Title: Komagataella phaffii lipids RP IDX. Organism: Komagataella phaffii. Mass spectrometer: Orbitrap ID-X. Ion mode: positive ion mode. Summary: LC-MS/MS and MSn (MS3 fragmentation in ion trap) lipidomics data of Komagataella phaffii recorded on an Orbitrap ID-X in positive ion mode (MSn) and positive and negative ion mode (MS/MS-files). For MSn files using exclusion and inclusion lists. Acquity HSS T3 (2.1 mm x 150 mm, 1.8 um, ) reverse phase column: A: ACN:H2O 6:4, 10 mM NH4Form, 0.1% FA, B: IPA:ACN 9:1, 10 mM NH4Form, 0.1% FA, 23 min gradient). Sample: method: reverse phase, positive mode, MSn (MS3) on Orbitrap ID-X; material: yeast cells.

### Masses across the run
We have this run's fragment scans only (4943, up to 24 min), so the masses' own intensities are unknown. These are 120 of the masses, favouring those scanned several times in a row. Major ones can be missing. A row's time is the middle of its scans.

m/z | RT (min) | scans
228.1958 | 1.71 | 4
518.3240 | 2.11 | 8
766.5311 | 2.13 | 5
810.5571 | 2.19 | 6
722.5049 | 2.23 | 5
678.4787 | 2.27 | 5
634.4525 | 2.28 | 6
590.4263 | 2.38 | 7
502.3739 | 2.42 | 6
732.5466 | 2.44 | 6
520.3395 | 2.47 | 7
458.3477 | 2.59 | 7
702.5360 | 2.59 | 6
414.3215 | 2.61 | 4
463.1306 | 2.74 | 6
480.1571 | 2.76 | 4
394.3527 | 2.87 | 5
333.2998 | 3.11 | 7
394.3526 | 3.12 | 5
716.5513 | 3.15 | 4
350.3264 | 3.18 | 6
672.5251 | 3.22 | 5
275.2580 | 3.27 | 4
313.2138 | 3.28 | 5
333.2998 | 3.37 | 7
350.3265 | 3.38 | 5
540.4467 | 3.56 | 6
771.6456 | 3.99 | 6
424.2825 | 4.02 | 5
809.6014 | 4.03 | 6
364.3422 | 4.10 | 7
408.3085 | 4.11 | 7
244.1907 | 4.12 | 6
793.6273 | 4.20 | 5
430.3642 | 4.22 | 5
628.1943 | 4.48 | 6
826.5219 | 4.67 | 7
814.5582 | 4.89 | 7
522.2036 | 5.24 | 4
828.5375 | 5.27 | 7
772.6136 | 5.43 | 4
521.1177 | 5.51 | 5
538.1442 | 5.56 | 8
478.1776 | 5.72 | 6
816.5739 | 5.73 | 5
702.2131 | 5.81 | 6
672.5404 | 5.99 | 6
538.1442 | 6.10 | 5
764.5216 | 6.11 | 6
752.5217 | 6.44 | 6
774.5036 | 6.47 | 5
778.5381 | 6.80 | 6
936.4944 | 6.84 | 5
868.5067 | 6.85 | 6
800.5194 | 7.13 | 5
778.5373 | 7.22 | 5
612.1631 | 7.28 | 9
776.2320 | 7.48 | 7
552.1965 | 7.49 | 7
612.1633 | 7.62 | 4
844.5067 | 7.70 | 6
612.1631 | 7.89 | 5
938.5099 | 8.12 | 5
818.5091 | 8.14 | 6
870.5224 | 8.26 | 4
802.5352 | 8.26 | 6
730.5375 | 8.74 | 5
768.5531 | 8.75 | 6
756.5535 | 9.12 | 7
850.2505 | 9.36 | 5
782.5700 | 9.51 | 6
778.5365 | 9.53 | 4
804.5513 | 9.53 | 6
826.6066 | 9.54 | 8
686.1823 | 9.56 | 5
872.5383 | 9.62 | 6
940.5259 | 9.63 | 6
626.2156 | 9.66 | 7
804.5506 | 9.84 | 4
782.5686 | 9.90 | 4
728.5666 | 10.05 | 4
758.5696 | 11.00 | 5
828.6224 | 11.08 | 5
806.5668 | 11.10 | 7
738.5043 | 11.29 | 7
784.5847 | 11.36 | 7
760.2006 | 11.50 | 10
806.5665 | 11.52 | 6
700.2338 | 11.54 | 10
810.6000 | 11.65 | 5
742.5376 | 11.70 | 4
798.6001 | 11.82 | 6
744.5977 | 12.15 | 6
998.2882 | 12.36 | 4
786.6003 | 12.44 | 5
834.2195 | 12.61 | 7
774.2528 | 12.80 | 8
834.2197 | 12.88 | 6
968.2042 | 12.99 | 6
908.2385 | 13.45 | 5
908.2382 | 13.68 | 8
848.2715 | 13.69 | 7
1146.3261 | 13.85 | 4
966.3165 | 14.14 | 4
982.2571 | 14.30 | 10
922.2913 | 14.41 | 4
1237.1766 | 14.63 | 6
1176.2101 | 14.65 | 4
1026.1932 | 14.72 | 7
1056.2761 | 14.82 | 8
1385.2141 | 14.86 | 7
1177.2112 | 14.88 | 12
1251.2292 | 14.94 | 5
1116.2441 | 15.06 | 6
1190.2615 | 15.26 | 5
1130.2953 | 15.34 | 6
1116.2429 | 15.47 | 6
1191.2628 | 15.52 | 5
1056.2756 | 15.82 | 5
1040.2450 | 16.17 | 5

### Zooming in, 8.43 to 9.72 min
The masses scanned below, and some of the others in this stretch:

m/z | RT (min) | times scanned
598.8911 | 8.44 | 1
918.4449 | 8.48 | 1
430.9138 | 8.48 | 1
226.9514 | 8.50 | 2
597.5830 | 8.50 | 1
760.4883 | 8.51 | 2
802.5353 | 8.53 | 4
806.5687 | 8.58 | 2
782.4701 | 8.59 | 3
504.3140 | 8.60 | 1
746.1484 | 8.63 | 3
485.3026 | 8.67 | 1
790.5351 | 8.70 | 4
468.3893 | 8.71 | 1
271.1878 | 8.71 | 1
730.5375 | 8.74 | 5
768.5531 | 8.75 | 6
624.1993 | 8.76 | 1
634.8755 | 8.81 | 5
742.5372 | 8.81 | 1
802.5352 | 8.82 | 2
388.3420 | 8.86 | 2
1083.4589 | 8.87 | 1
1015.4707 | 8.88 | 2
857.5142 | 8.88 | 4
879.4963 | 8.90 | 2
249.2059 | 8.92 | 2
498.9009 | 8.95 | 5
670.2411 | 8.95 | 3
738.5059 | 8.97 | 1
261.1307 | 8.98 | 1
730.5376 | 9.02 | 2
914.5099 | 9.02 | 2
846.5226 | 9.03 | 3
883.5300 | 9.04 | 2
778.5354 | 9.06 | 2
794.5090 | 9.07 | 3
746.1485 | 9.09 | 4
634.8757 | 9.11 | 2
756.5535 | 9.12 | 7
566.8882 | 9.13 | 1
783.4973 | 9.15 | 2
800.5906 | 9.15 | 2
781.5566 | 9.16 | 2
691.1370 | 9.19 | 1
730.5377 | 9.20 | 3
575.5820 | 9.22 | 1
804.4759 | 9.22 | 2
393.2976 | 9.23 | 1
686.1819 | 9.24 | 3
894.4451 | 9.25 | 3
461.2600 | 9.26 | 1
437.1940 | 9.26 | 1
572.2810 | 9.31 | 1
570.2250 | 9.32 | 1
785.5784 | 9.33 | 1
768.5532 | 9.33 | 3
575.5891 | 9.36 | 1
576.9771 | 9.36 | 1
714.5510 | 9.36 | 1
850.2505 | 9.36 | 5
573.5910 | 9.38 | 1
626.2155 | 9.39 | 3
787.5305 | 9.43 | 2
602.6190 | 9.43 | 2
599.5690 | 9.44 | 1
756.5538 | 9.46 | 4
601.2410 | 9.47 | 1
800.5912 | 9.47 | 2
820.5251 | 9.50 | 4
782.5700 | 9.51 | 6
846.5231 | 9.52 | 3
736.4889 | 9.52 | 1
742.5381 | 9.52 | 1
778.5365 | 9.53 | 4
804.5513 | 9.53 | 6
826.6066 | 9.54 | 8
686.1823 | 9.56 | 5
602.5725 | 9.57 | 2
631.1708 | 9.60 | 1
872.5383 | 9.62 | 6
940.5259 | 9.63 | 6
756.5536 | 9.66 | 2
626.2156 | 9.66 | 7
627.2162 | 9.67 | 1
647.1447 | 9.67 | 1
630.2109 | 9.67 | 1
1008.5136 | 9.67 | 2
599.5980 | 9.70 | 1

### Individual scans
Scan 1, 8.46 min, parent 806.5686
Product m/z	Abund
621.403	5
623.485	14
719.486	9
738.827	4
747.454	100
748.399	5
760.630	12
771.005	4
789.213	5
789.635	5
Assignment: Ion formula probably C46H81NO8P+. Some main peaks are unassigned, so the spectrum may be mixed.

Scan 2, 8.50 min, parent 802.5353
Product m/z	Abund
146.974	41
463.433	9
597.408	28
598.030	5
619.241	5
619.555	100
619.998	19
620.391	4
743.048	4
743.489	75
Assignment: Composition C44H78NNaO8P+; not identified further. A better scan would help confirm this.

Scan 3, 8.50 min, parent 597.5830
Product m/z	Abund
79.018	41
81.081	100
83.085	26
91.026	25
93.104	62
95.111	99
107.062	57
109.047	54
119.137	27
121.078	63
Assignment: Low-mass fragments fit 83.085 C6H11+, 79.018 C5H3O+.

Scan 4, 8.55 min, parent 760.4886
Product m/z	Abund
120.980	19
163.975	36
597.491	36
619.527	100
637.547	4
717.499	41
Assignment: Ion formula probably C41H72NNaO8P+.

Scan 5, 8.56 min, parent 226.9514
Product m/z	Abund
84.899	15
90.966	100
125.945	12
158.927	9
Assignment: Reads as salt cluster ion.

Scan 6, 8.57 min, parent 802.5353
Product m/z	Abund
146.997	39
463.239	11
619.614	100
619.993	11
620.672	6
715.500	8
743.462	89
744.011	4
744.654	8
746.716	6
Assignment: Ion formula probably C44H78NNaO8P+.
Annotated peaks: 743.462 = C41H69NaO8P+ (C3H9N lost)

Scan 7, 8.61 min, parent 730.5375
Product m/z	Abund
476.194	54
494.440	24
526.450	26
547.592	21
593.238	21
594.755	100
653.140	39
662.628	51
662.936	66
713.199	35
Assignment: Ion formula probably C40H77NO8P+. Some main peaks are unassigned, so the spectrum may be mixed.

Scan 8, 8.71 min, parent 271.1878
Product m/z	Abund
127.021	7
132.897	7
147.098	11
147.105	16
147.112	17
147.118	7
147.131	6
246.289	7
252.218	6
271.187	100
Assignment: Composition C13H28NaO4+; not identified further. Another ion of the same compound would help confirm this.

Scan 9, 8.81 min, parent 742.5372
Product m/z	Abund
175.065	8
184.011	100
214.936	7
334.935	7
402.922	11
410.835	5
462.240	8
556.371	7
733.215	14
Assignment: Ion formula probably C41H77NO8P+. A better scan would help confirm this. Some main peaks are unassigned, so the spectrum may be mixed.

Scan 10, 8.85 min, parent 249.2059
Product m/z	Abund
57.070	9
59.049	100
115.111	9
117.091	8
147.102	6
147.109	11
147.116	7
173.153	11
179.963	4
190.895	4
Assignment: Likely formula C13H28O4 ([M+H]+, ion C13H29O4+). Likely class: Organooxygen compounds.
Annotated peaks: 57.070 = C4H9+; 59.049 = C3H7O+; 115.111 = C7H15O+; 117.091 = C6H13O2+; 147.102 = C7H15O3+; 147.116 = C11H15+; 173.153 = C10H21O2+ (C3H8O2 lost)
Chance of each structure for C13H28O4 [M+H]+: Tri(propylene glycol) butyl ether, CCCCOCC(C)OCC(C)OCC(C)O: 11%; 2-[2-(2-butoxypropoxy)propoxy]propan-1-ol, CCCCOC(C)COC(C)COC(C)CO: 4%; 3-[3-(3-butoxypropoxy)propoxy]propan-1-ol, CCCCOCCCOCCCOCCCO: 3%; something else: 82%

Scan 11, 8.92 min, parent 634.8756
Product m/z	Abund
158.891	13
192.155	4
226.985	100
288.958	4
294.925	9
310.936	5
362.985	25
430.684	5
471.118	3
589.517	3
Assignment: Reads as salt cluster ion.

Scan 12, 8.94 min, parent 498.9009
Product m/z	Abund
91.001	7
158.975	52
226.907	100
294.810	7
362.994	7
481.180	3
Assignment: Reads as salt cluster ion. A better scan would help confirm this.

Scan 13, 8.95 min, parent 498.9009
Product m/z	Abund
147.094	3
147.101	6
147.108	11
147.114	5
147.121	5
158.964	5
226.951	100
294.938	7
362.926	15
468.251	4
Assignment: Reads as salt cluster ion.

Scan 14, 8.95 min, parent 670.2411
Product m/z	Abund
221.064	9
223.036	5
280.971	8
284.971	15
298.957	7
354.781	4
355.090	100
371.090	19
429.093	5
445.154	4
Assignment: Reads as siloxane background ion. A better scan would help confirm this.

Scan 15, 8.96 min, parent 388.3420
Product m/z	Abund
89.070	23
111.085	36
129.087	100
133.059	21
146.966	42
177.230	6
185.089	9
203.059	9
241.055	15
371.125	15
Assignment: Ion formula probably C22H46NO4+. A better scan would help confirm this. Some main peaks are unassigned, so the spectrum may be mixed.

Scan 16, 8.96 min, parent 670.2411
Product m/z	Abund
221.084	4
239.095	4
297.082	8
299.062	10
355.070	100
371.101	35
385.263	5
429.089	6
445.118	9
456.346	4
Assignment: Reads as siloxane background ion.

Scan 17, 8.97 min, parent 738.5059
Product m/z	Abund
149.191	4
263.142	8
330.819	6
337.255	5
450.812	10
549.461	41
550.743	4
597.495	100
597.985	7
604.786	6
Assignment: Ion formula probably C41H73NO8P+.

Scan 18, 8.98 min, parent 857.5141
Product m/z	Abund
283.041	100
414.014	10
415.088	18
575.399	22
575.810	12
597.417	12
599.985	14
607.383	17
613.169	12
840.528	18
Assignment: Ion formula probably C43H79NaO13P+. A better scan would help confirm this.

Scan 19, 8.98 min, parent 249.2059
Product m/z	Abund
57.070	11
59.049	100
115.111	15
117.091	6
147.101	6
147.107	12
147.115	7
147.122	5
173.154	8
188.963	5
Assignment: Likely formula C13H28O4 ([M+H]+, ion C13H29O4+). Likely class: Organooxygen compounds.
Annotated peaks: 57.070 = C4H9+; 59.049 = C3H7O+; 115.111 = C7H15O+; 117.091 = C6H13O2+; 147.101 = C7H15O3+; 173.154 = C10H21O2+ (C3H8O2 lost)
Chance of each structure for C13H28O4 [M+H]+: Tri(propylene glycol) butyl ether, CCCCOCC(C)OCC(C)OCC(C)O: 11%; 2-[2-(2-butoxypropoxy)propoxy]propan-1-ol, CCCCOC(C)COC(C)COC(C)CO: 4%; 3-[3-(3-butoxypropoxy)propoxy]propan-1-ol, CCCCOCCCOCCCOCCCO: 3%; something else: 82%

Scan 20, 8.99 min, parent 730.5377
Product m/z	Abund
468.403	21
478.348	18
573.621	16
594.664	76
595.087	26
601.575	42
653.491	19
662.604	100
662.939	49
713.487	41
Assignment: Ion formula probably C40H77NO8P+. Some main peaks are unassigned, so the spectrum may be mixed.

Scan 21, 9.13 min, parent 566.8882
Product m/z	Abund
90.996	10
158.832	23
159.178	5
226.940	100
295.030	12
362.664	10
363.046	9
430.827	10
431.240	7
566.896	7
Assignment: Reads as salt cluster ion.

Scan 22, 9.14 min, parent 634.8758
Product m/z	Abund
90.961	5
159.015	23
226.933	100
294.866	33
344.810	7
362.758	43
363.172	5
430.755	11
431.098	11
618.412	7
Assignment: Reads as salt cluster ion.

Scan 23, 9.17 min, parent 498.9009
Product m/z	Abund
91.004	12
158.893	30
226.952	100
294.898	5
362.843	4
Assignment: Reads as salt cluster ion.

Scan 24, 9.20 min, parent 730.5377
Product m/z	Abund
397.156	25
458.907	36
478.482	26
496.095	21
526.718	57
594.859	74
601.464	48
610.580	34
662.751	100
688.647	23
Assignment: Ion formula probably C40H77NO8P+. Some main peaks are unassigned, so the spectrum may be mixed.

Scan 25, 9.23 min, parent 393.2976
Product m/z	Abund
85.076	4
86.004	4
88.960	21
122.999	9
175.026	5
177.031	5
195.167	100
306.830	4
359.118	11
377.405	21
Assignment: Ion formula probably C22H42NaO4+. Another ion of the same compound would help confirm this. Some main peaks are unassigned, so the spectrum may be mixed.

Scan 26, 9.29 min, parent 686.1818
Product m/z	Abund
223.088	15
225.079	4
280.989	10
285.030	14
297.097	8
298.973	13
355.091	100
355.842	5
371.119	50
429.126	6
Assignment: Reads as siloxane background ion. A better scan would help confirm this.

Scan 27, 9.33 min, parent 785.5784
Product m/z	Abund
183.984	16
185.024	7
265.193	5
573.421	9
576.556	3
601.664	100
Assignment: Ion formula probably C43H82N2O8P+. Another ion of the same compound would help confirm this. Some main peaks are unassigned, so the spectrum may be mixed.

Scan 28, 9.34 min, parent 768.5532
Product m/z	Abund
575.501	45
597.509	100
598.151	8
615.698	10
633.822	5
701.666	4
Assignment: Ion formula probably C43H79NO8P+.

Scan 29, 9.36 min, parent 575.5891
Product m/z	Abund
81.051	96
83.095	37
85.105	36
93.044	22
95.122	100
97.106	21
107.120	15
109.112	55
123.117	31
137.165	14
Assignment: Low-mass fragments fit 123.117 C9H15+, 93.044 C5H5N2+.

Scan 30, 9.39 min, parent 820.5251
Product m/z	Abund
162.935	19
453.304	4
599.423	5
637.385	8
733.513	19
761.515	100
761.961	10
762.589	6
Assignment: Ion formula probably C44H80KNO8P+. Another ion of the same compound would help confirm this.

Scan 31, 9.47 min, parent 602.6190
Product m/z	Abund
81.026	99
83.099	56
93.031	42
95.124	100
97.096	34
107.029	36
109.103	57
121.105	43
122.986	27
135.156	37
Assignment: No annotation.

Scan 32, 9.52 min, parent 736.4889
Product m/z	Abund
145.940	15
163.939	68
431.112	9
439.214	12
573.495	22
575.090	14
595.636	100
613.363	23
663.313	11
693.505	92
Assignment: Ion formula probably C39H72NNaO8P+. Another ion of the same compound would help confirm this.

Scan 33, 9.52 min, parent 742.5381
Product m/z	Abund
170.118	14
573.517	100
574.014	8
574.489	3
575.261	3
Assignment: Composition C41H77NO8P+; not identified further. A better scan would help confirm this.

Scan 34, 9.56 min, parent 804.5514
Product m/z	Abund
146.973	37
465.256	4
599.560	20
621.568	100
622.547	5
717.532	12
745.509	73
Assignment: Composition C44H80NNaO8P+; not identified further. A better scan would help confirm this.

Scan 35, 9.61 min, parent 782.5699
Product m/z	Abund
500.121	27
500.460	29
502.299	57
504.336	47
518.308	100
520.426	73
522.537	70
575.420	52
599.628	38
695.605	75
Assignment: Ion formula probably C44H81NO8P+. A better scan would help confirm this.

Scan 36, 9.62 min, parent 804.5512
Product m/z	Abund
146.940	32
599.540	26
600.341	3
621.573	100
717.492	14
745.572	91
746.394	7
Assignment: Ion formula probably C44H80NNaO8P+. A better scan would help confirm this.

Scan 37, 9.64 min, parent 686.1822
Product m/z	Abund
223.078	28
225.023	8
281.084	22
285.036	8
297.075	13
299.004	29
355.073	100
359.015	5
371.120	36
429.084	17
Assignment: Reads as siloxane background ion. A better scan would help confirm this.

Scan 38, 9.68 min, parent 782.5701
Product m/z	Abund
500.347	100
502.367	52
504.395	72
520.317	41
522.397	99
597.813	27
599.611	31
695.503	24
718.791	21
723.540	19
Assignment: Ion formula probably C44H81NO8P+. A better scan would help confirm this.

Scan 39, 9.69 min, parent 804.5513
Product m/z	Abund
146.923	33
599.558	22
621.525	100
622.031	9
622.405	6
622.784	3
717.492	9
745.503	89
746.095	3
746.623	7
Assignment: Composition C44H80NNaO8P+; not identified further. A better scan would help confirm this.

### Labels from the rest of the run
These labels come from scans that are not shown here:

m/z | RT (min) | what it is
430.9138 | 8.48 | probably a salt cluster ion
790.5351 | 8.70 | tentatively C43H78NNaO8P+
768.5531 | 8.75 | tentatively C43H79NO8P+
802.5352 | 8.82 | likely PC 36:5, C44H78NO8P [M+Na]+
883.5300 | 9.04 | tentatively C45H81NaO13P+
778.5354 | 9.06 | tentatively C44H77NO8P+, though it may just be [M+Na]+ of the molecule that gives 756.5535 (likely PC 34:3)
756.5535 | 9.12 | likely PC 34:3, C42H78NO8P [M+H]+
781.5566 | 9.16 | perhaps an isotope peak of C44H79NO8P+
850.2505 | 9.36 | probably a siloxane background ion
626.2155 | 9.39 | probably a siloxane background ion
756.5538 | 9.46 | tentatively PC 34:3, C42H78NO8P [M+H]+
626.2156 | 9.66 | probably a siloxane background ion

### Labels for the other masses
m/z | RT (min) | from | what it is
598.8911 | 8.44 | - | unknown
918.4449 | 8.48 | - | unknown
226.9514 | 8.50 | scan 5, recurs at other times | probably a salt cluster ion (perhaps background, or a peak's tail)
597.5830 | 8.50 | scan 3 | unknown
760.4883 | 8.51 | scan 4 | tentatively C41H72NNaO8P+
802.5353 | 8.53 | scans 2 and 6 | probably C44H78NNaO8P+
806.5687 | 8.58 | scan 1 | tentatively C46H81NO8P+ (the spectrum may be mixed)
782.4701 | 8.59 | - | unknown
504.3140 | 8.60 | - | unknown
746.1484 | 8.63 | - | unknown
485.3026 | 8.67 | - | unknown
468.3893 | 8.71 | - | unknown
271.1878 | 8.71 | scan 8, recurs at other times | probably C13H28NaO4+ (perhaps background, or a peak's tail)
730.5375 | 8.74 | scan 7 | tentatively C40H77NO8P+ (the spectrum may be mixed)
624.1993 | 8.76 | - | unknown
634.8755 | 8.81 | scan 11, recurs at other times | probably a salt cluster ion (perhaps background, or a peak's tail)
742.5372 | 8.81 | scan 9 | tentatively C41H77NO8P+ (the spectrum may be mixed)
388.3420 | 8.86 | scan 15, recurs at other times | tentatively C22H46NO4+ (the spectrum may be mixed) (perhaps background, or a peak's tail)
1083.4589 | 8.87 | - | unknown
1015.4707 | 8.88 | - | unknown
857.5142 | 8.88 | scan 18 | tentatively C43H79NaO13P+
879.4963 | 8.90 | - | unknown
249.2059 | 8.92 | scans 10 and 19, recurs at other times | probably C13H28O4 [M+H]+ (perhaps background, or a peak's tail)
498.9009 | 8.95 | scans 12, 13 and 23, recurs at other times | probably a salt cluster ion (perhaps background, or a peak's tail)
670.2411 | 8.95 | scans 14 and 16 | probably a siloxane background ion
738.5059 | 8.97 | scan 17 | tentatively C41H73NO8P+
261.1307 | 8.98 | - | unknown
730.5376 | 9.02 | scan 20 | tentatively C40H77NO8P+ (the spectrum may be mixed)
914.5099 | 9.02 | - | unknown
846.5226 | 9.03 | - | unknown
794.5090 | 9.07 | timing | probably [M+K]+ of the molecule that gives 756.5535 (likely PC 34:3)
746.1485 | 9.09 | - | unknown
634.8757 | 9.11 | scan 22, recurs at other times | probably a salt cluster ion (perhaps background, or a peak's tail)
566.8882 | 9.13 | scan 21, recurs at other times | probably a salt cluster ion (perhaps background, or a peak's tail)
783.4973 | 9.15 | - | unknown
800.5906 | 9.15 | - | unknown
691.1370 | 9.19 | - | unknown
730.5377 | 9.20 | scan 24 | tentatively C40H77NO8P+ (the spectrum may be mixed)
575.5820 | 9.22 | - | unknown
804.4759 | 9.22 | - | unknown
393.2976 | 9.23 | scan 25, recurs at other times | tentatively C22H42NaO4+ (the spectrum may be mixed) (perhaps background, or a peak's tail)
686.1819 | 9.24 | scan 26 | probably a siloxane background ion
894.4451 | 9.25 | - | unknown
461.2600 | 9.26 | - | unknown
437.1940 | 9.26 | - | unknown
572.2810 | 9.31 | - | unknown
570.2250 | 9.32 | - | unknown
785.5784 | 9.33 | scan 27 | tentatively C43H82N2O8P+ (the spectrum may be mixed)
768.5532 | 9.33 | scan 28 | tentatively C43H79NO8P+
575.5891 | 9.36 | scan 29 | unknown
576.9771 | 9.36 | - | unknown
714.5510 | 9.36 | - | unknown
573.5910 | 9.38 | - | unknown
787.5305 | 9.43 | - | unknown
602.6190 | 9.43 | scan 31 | unknown
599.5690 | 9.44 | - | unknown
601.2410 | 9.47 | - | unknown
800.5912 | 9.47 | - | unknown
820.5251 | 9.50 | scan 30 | tentatively C44H80KNO8P+
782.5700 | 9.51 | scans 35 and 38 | tentatively C44H81NO8P+
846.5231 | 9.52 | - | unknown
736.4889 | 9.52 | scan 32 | tentatively C39H72NNaO8P+
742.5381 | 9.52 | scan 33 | probably C41H77NO8P+
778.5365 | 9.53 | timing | probably [M+Na]+ of the molecule that gives 756.5538 (tentatively PC 34:3)
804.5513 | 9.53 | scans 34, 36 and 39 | probably C44H80NNaO8P+
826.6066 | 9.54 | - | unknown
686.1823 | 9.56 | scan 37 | probably a siloxane background ion
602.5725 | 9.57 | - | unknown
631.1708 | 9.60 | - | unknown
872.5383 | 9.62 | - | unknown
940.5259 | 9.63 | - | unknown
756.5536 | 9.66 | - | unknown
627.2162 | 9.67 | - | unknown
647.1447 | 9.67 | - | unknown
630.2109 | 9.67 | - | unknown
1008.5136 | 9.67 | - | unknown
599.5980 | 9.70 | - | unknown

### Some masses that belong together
- At 9.12 min, 2 masses probably come from one molecule, likely PC 34:3 (C42H78NO8P): 756.5535 [M+H]+ and 794.5090 [M+K]+.
- At 9.46 min, 2 masses probably come from one molecule, tentatively PC 34:3 (C42H78NO8P): 756.5538 [M+H]+ and 778.5365 [M+Na]+.